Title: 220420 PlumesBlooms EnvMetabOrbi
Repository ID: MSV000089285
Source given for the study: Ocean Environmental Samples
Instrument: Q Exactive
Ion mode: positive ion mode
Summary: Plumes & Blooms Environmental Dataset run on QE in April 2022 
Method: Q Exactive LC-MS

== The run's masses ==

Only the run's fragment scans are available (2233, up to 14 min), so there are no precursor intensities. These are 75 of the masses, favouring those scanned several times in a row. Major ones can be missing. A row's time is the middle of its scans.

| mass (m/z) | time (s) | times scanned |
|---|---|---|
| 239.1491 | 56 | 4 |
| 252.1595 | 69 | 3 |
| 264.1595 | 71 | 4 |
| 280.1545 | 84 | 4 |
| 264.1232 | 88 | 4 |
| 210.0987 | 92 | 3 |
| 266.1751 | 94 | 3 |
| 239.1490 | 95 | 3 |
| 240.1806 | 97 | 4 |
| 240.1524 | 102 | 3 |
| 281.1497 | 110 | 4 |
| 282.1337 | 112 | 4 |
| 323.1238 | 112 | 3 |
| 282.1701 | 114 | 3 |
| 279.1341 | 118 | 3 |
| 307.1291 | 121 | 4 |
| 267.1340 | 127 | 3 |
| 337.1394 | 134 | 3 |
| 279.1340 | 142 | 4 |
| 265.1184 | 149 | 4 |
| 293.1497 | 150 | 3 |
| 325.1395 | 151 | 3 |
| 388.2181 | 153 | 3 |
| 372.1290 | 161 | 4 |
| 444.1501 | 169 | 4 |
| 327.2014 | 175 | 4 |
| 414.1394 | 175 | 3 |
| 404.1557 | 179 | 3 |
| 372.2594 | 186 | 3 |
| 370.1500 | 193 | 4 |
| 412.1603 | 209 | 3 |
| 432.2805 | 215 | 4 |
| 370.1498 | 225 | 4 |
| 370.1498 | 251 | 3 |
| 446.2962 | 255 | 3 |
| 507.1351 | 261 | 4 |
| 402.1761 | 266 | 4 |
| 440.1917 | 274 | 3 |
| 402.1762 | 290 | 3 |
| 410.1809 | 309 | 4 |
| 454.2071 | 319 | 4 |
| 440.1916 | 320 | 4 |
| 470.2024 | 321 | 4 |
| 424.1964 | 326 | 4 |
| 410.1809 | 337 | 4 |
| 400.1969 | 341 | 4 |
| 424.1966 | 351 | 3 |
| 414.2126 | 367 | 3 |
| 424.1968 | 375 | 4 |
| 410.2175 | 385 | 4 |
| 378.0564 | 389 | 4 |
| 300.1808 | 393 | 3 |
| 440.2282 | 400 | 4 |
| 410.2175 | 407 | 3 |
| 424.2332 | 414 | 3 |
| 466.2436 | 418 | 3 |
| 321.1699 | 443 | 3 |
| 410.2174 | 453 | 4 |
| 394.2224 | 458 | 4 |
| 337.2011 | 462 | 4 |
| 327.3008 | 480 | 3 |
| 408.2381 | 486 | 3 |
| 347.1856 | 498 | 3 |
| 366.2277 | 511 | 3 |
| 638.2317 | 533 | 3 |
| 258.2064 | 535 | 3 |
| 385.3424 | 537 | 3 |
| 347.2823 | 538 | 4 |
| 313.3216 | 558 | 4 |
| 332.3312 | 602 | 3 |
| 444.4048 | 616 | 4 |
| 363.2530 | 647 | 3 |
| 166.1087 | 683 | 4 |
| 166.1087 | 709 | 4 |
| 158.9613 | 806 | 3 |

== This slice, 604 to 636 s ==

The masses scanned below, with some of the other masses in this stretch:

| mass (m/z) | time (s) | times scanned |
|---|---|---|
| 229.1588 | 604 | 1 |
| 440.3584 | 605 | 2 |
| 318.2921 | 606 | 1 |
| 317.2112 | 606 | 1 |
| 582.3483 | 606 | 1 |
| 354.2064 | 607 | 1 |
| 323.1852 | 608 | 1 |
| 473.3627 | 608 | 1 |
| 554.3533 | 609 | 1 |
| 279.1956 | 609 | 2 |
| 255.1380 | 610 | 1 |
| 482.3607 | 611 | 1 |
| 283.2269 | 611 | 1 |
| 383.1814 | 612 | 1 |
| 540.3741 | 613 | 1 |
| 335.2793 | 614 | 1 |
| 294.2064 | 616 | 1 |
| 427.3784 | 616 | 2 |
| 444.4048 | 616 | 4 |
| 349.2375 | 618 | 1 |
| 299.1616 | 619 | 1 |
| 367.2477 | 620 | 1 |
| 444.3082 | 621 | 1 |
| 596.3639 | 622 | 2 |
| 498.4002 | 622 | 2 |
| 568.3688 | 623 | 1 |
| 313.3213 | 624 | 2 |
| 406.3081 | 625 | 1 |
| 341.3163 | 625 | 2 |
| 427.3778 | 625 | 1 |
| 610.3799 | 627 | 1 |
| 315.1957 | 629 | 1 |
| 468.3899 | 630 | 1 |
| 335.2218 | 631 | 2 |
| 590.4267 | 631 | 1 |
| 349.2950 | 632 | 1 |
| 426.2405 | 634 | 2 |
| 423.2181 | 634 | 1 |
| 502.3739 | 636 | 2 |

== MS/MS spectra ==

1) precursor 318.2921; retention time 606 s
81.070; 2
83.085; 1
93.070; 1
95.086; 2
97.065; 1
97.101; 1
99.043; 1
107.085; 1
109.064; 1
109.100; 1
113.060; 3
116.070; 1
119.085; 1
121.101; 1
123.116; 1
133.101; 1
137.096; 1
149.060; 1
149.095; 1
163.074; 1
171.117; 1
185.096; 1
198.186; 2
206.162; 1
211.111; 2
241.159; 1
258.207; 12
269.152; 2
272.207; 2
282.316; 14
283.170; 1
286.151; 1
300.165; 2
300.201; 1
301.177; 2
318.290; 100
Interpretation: Losses from the precursor: HCl to 282.316. Small ions: 116.070 C5H10NO2+, 113.060 C6H9O2+, 109.064 C7H9O+, 97.065 C6H9O+, 95.086 C7H11+, 93.070 C7H9+, 83.085 C6H11+, 81.070 C6H9+.

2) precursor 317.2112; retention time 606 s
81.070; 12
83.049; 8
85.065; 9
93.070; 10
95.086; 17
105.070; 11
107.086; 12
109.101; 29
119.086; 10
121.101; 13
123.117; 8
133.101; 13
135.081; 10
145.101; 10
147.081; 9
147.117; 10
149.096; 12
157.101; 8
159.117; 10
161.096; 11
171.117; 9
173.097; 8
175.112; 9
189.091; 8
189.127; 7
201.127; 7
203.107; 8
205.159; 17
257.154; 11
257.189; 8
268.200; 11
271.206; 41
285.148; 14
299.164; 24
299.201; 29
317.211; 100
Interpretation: Composition C20H29O3+; not identified further.
Fragment ions: 317.211: C20H29O3+ (precursor); 299.201: C20H27O2+ loss of H2O; 271.206: C19H27O+ loss of CH2O2; 257.189: C18H25O+ loss of C2H4O2; 257.154: C17H21O2+ loss of C3H8O; 205.159: C14H21O+ loss of C6H8O2; 203.107: C13H15O2+ loss of C7H14O; 201.127: C14H17O+ loss of C6H12O2; 189.127: C13H17O+ loss of C7H12O2; 189.091: C12H13O2+ loss of C8H16O; 175.112: C12H15O+ loss of C8H14O2; 173.097: C12H13O+ loss of C8H16O2; 171.117: C13H15+ loss of C7H14O3; 161.096: C11H13O+ loss of C9H16O2; 159.117: C12H15+ loss of C8H14O3; 157.101: C12H13+ loss of C8H16O3; 149.096: C10H13O+ loss of C10H16O2; 147.117: C11H15+ loss of C9H14O3; 147.081: C10H11O+ loss of C10H18O2; 145.101: C11H13+ loss of C9H16O3; 135.081: C9H11O+ loss of C11H18O2; 133.101: C10H13+ loss of C10H16O3; 123.117: C9H15+ loss of C11H14O3; 121.101: C9H13+ loss of C11H16O3; 119.086: C9H11+ loss of C11H18O3; 109.101: C8H13+; 107.086: C8H11+; 105.070: C8H9+; 95.086: C7H11+; 93.070: C7H9+; 85.065: C5H9O+; 83.049: C5H7O+; 81.070: C6H9+

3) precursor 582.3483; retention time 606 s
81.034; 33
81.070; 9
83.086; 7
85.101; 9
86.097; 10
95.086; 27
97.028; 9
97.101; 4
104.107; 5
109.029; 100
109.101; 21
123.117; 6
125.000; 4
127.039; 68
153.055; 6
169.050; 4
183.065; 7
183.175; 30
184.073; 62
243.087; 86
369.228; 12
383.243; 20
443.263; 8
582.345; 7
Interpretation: Small ions: 153.055 C8H9O3+, 127.039 C6H7O3+, 123.117 C9H15+, 109.101 C8H13+, 109.029 C6H5O2+, 97.028 C5H5O2+, 95.086 C7H11+, 86.097 C5H12N+, 85.101 C6H13+, 83.086 C6H11+, 81.070 C6H9+, 81.034 C5H5O+.

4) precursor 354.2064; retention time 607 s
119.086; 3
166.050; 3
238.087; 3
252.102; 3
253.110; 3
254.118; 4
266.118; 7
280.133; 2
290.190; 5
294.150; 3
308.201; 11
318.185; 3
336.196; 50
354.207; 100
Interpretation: Composition C22H28NO3+; not identified further.
Fragment ions: 354.207: C22H28NO3+ (precursor); 336.196: C22H26NO2+ loss of H2O; 318.185: C22H24NO+ loss of 2 H2O; 308.201: C21H26NO+ loss of CH2O2; 294.150: C19H20NO2+ loss of C3H8O; 290.190: C21H24N+ loss of CH2O2 + H2O; 280.133: C18H18NO2+ loss of C4H10O; 266.118: C17H16NO2+ loss of C5H12O; 254.118: C16H16NO2+ loss of C6H12O; 252.102: C16H14NO2+ loss of C6H14O; 238.087: C15H12NO2+ loss of C7H16O; 166.050: C8H8NO3+ loss of C14H20; 119.086: C9H11+

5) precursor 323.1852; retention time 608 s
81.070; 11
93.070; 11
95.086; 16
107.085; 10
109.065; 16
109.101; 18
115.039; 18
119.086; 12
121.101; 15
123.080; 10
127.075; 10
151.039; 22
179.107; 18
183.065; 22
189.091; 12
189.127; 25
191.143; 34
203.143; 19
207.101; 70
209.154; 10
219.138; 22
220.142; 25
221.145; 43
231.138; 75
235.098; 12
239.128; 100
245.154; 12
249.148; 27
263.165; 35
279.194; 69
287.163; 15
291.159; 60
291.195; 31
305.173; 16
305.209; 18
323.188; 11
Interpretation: Ion C18H27O5+, likely [M+H]+ of C18H26O5; structure open. This scan alone may not settle the call.
Fragment ions: 323.188: C18H27O5+ (precursor); 291.159: C17H23O4+ loss of CH4O; 287.163: C18H23O3+ loss of 2 H2O; 263.165: C16H23O3+ loss of C2H4O2; 249.148: C15H21O3+ loss of C3H6O2; 245.154: C16H21O2+ loss of C2H6O3; 239.128: C13H19O4+ loss of C5H8O; 231.138: C15H19O2+ loss of C3H8O3; 219.138: C14H19O2+ loss of C4H8O3; 209.154: C13H21O2+ loss of C5H6O3; 207.101: C12H15O3+ loss of C6H12O2; 203.143: C14H19O+ loss of C4H8O4; 191.143: C13H19O+ loss of C5H8O4; 189.127: C13H17O+ loss of C5H10O4; 189.091: C12H13O2+ loss of C6H14O3; 183.065: C9H11O4+ loss of C9H16O; 179.107: C11H15O2+ loss of C7H12O3; 151.039: C8H7O3+ loss of C10H20O2; 127.075: C7H11O2+ loss of C11H16O3; 123.080: C8H11O+; 121.101: C9H13+; 119.086: C9H11+; 115.039: C5H7O3+; 109.101: C8H13+; 109.065: C7H9O+; 107.085: C8H11+; 95.086: C7H11+; 93.070: C7H9+; 81.070: C6H9+

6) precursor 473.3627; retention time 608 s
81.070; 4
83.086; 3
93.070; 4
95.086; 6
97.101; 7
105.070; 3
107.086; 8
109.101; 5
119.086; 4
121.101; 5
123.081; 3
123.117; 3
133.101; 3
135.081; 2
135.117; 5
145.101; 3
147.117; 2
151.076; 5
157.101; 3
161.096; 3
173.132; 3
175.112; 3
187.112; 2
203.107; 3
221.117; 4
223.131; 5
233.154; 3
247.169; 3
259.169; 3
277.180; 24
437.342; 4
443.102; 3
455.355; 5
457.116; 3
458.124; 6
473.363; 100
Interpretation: Composition C30H49O4+; not identified further.
Fragment ions: 473.363: C30H49O4+ (precursor); 437.342: C30H45O2+ loss of 2 H2O; 277.180: C17H25O3+ loss of C13H24O; 259.169: C17H23O2+; 247.169: C16H23O2+; 233.154: C15H21O2+; 221.117: C13H17O3+; 203.107: C13H15O2+; 187.112: C13H15O+; 175.112: C12H15O+; 173.132: C13H17+; 161.096: C11H13O+; 157.101: C12H13+; 151.076: C9H11O2+; 147.117: C11H15+; 145.101: C11H13+; 135.117: C10H15+; 135.081: C9H11O+; 133.101: C10H13+; 123.117: C9H15+; 123.081: C8H11O+; 121.101: C9H13+; 119.086: C9H11+; 109.101: C8H13+; 107.086: C8H11+; 105.070: C8H9+; 97.101: C7H13+; 95.086: C7H11+; 93.070: C7H9+; 83.086: C6H11+; 81.070: C6H9+

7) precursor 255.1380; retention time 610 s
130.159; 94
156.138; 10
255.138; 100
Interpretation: Small ions: 130.159 C8H20N+.

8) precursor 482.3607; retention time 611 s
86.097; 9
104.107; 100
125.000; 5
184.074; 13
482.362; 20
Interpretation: Likely the lipid LPC O-16:0 (C24H52NO6P, [M+H]+).
Fragment ions: 482.362: C24H53NO6P+ (precursor); 184.074: C5H15NO4P+; 125.000: C2H6O4P+; 104.107: C5H14NO+; 86.097: C5H12N+

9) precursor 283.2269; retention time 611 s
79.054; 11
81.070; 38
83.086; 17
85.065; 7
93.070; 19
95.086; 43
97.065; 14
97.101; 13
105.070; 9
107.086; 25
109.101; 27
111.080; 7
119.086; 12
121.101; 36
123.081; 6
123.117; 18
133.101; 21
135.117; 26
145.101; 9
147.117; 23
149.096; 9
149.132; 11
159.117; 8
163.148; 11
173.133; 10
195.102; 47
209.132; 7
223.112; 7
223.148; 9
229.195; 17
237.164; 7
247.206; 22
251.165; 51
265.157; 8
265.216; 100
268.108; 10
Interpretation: Ion formula probably C17H31O3+.
Fragment ions: 265.216: C17H29O2+ loss of H2O; 247.206: C17H27O+ loss of 2 H2O; 229.195: C17H25+ loss of 3 H2O; 163.148: C12H19+ loss of C5H12O3; 149.132: C11H17+ loss of C6H14O3; 149.096: C10H13O+; 147.117: C11H15+; 145.101: C11H13+; 135.117: C10H15+ loss of C7H16O3; 133.101: C10H13+; 123.117: C9H15+ loss of C8H16O3; 123.081: C8H11O+ loss of C9H20O2; 121.101: C9H13+ loss of C8H18O3; 119.086: C9H11+; 111.080: C7H11O+ loss of C10H20O2; 109.101: C8H13+ loss of C9H18O3; 107.086: C8H11+ loss of C9H20O3; 105.070: C8H9+; 97.101: C7H13+ loss of C10H18O3; 97.065: C6H9O+ loss of C11H22O2; 95.086: C7H11+ loss of C10H20O3; 93.070: C7H9+ loss of C10H22O3; 85.065: C5H9O+ loss of C12H22O2; 83.086: C6H11+; 81.070: C6H9+; 79.054: C6H7+

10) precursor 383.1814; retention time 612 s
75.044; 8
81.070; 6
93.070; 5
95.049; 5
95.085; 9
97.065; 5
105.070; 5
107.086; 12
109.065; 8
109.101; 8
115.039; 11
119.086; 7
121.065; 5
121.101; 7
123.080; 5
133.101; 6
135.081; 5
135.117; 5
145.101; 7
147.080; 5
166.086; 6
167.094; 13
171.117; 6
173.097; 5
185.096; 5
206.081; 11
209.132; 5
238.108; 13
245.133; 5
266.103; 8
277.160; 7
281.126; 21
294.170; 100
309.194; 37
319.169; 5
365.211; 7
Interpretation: Formula candidates: C18H27N2O7+, score 0.72. Under C18H27N2O7+: fragments: 294.170 C16H24NO4+, 266.103 C13H16NO5+, 238.108 C12H16NO4+, 209.132 C16H17+, 206.081 C11H12NO3+, 185.096 C13H13O+, 173.097 C12H13O+, 171.117 C13H15+, 166.086 C9H12NO2+, 147.080 C10H11O+, 145.101 C11H13+, 135.117 C10H15+, 135.081 C9H11O+, 133.101 C10H13+, 123.080 C8H11O+, 121.101 C9H13+, 121.065 C8H9O+, 119.086 C9H11+, 115.039 C5H7O3+, 109.101 C8H13+, 109.065 C7H9O+, 107.086 C8H11+, 105.070 C8H9+, 97.065 C6H9O+, 95.085 C7H11+, 95.049 C6H7O+, 93.070 C7H9+, 81.070 C6H9+, 75.044 C3H7O2+.

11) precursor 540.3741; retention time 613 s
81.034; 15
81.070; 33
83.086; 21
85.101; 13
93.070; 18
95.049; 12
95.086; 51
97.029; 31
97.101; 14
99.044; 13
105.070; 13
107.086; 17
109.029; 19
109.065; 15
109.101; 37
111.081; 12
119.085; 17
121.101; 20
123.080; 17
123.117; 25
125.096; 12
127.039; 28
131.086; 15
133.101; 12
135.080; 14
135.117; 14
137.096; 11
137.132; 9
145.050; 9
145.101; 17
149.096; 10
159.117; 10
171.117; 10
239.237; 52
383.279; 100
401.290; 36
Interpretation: Ion C26H54NO10+, likely [M+NH4]+ of C26H50O10; structure open. This scan alone may not settle the call.
Fragment ions: 239.237: C16H31O+; 171.117: C13H15+; 159.117: C12H15+; 149.096: C10H13O+; 145.101: C11H13+; 145.050: C6H9O4+; 137.132: C10H17+; 137.096: C9H13O+; 135.117: C10H15+; 135.080: C9H11O+; 133.101: C10H13+; 131.086: C10H11+; 127.039: C6H7O3+; 125.096: C8H13O+; 123.117: C9H15+; 123.080: C8H11O+; 121.101: C9H13+; 119.085: C9H11+; 111.081: C7H11O+; 109.101: C8H13+; 109.065: C7H9O+; 109.029: C6H5O2+; 107.086: C8H11+; 105.070: C8H9+; 99.044: C5H7O2+; 97.101: C7H13+; 97.029: C5H5O2+; 95.086: C7H11+; 95.049: C6H7O+; 93.070: C7H9+; 85.101: C6H13+; 83.086: C6H11+; 81.070: C6H9+; 81.034: C5H5O+

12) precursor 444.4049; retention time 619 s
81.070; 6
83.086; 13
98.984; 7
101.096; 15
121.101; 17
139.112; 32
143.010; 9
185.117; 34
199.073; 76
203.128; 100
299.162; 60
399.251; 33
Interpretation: Ion C26H54NO4+, likely [M+NH4]+ of C26H50O4; structure open. Likely class: Fatty Acyls. This scan alone may not settle the call.
Ranked candidates for C26H50O4 [M+NH4]+: bis (2ethylhexyl) sebacate, CCCCC(CC)COC(=O)CCCCCCCCC(=O)OCC(CC)CCCC (0.20); Dioctyl sebacate, CCCCCCCCOC(=O)CCCCCCCCC(=O)OCCCCCCCC (0.08); other (0.72)
Fragment ions: 203.128: C10H19O4+; 185.117: C10H17O3+; 139.112: C9H15O+; 121.101: C9H13+; 101.096: C6H13O+; 83.086: C6H11+; 81.070: C6H9+

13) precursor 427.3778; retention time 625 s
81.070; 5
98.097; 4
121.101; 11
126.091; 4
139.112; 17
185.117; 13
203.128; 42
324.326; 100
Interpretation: Ion formula probably C26H51O4+.

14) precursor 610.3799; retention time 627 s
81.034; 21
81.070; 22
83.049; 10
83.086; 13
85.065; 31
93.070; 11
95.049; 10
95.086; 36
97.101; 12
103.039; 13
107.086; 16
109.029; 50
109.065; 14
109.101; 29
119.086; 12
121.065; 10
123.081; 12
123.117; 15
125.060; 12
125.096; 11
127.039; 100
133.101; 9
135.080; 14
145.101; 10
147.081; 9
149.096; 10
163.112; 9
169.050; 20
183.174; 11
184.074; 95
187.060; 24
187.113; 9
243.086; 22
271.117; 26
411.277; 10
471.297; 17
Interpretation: Small ions: 163.112 C11H15O+, 149.096 C10H13O+, 145.101 C11H13+, 135.080 C9H11O+, 133.101 C10H13+, 127.039 C6H7O3+, 125.096 C8H13O+, 125.060 C7H9O2+, 123.117 C9H15+, 123.081 C8H11O+, 121.065 C8H9O+, 119.086 C9H11+, 109.101 C8H13+, 109.065 C7H9O+, 109.029 C6H5O2+, 107.086 C8H11+, 103.039 C4H7O3+, 97.101 C7H13+, 95.086 C7H11+, 95.049 C6H7O+, 93.070 C7H9+, 85.065 C5H9O+, 83.086 C6H11+, 83.049 C5H7O+, 81.070 C6H9+, 81.034 C5H5O+.

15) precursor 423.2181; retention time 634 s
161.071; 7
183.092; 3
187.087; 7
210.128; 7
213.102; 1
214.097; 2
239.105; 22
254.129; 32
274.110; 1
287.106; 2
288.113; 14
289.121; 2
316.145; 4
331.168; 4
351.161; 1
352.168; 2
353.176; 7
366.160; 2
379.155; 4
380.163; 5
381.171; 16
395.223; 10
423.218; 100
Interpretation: Ion C27H27N4O+, likely [M+H]+ of C27H26N4O; structure open.
Fragment ions: 423.218: C27H27N4O+ (precursor); 395.223: C26H27N4+ loss of CO; 381.171: C24H21N4O+ loss of C3H6; 380.163: C24H20N4O+•; 379.155: C24H19N4O+ loss of C3H8; 366.160: C24H20N3O+ loss of C3H7N; 353.176: C23H21N4+ loss of C4H6O; 351.161: C23H19N4+ loss of C4H8O; 331.168: C21H21N3O+•; 316.145: C20H18N3O+ loss of C7H9N; 288.113: C18H14N3O+ loss of C9H13N; 254.129: C15H16N3O+ loss of C12H11N; 239.105: C14H13N3O+•; 214.097: C12H12N3O+; 213.102: C13H13N2O+; 210.128: C15H16N+; 187.087: C11H11N2O+; 183.092: C12H11N2+; 161.071: C9H9N2O+

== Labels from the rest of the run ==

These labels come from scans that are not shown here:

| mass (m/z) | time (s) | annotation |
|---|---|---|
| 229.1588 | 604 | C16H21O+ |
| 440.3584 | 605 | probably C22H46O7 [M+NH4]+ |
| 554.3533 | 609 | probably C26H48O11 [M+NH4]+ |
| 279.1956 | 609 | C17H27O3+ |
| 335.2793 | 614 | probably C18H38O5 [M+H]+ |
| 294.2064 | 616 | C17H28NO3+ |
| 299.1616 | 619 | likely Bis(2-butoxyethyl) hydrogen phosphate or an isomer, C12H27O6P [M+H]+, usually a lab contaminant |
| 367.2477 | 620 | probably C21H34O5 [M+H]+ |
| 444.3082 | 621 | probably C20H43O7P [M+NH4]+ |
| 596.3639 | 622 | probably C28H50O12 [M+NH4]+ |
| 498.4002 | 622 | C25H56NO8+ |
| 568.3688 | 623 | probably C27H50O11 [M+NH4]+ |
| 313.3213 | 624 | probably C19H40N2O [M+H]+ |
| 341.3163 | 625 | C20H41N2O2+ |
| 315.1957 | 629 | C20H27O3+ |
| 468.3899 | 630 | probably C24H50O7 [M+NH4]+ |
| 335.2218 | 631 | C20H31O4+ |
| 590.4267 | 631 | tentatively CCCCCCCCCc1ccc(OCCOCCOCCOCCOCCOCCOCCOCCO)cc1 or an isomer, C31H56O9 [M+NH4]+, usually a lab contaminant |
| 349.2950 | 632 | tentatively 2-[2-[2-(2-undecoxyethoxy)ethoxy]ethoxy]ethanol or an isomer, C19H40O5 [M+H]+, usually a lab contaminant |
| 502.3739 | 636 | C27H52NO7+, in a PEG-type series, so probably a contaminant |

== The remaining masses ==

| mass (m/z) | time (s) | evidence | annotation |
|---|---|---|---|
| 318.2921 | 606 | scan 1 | unknown |
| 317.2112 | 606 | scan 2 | C20H29O3+ |
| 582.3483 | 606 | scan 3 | unknown |
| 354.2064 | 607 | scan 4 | C22H28NO3+ |
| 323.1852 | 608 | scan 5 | probably C18H26O5 [M+H]+ |
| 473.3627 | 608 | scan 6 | C30H49O4+ |
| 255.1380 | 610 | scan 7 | unknown |
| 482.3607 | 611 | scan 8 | likely LPC O-16:0, C24H52NO6P [M+H]+ |
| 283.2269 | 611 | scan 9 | tentatively C17H31O3+ |
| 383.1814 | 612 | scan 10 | unknown |
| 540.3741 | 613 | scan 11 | probably C26H50O10 [M+NH4]+ |
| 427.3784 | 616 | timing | probably [M+H]+ of the molecule that gives 444.4048 (C26H50O4) |
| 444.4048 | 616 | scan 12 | probably C26H50O4 [M+NH4]+ |
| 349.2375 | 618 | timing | probably [M+H-H2O]+ of the molecule that gives 367.2477 (C21H34O5) |
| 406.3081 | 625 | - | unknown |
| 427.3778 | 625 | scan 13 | tentatively C26H51O4+ |
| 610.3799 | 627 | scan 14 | unknown |
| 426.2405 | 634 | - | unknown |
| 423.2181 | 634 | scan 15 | probably C27H26N4O [M+H]+ |

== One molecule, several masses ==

- At 616 s, 2 masses probably come from one molecule, C26H50O4: 444.4048 [M+NH4]+ and 427.3784 [M+H]+.
- At 620 s, 2 masses probably come from one molecule, C21H34O5: 367.2477 [M+H]+ and 349.2375 [M+H-H2O]+.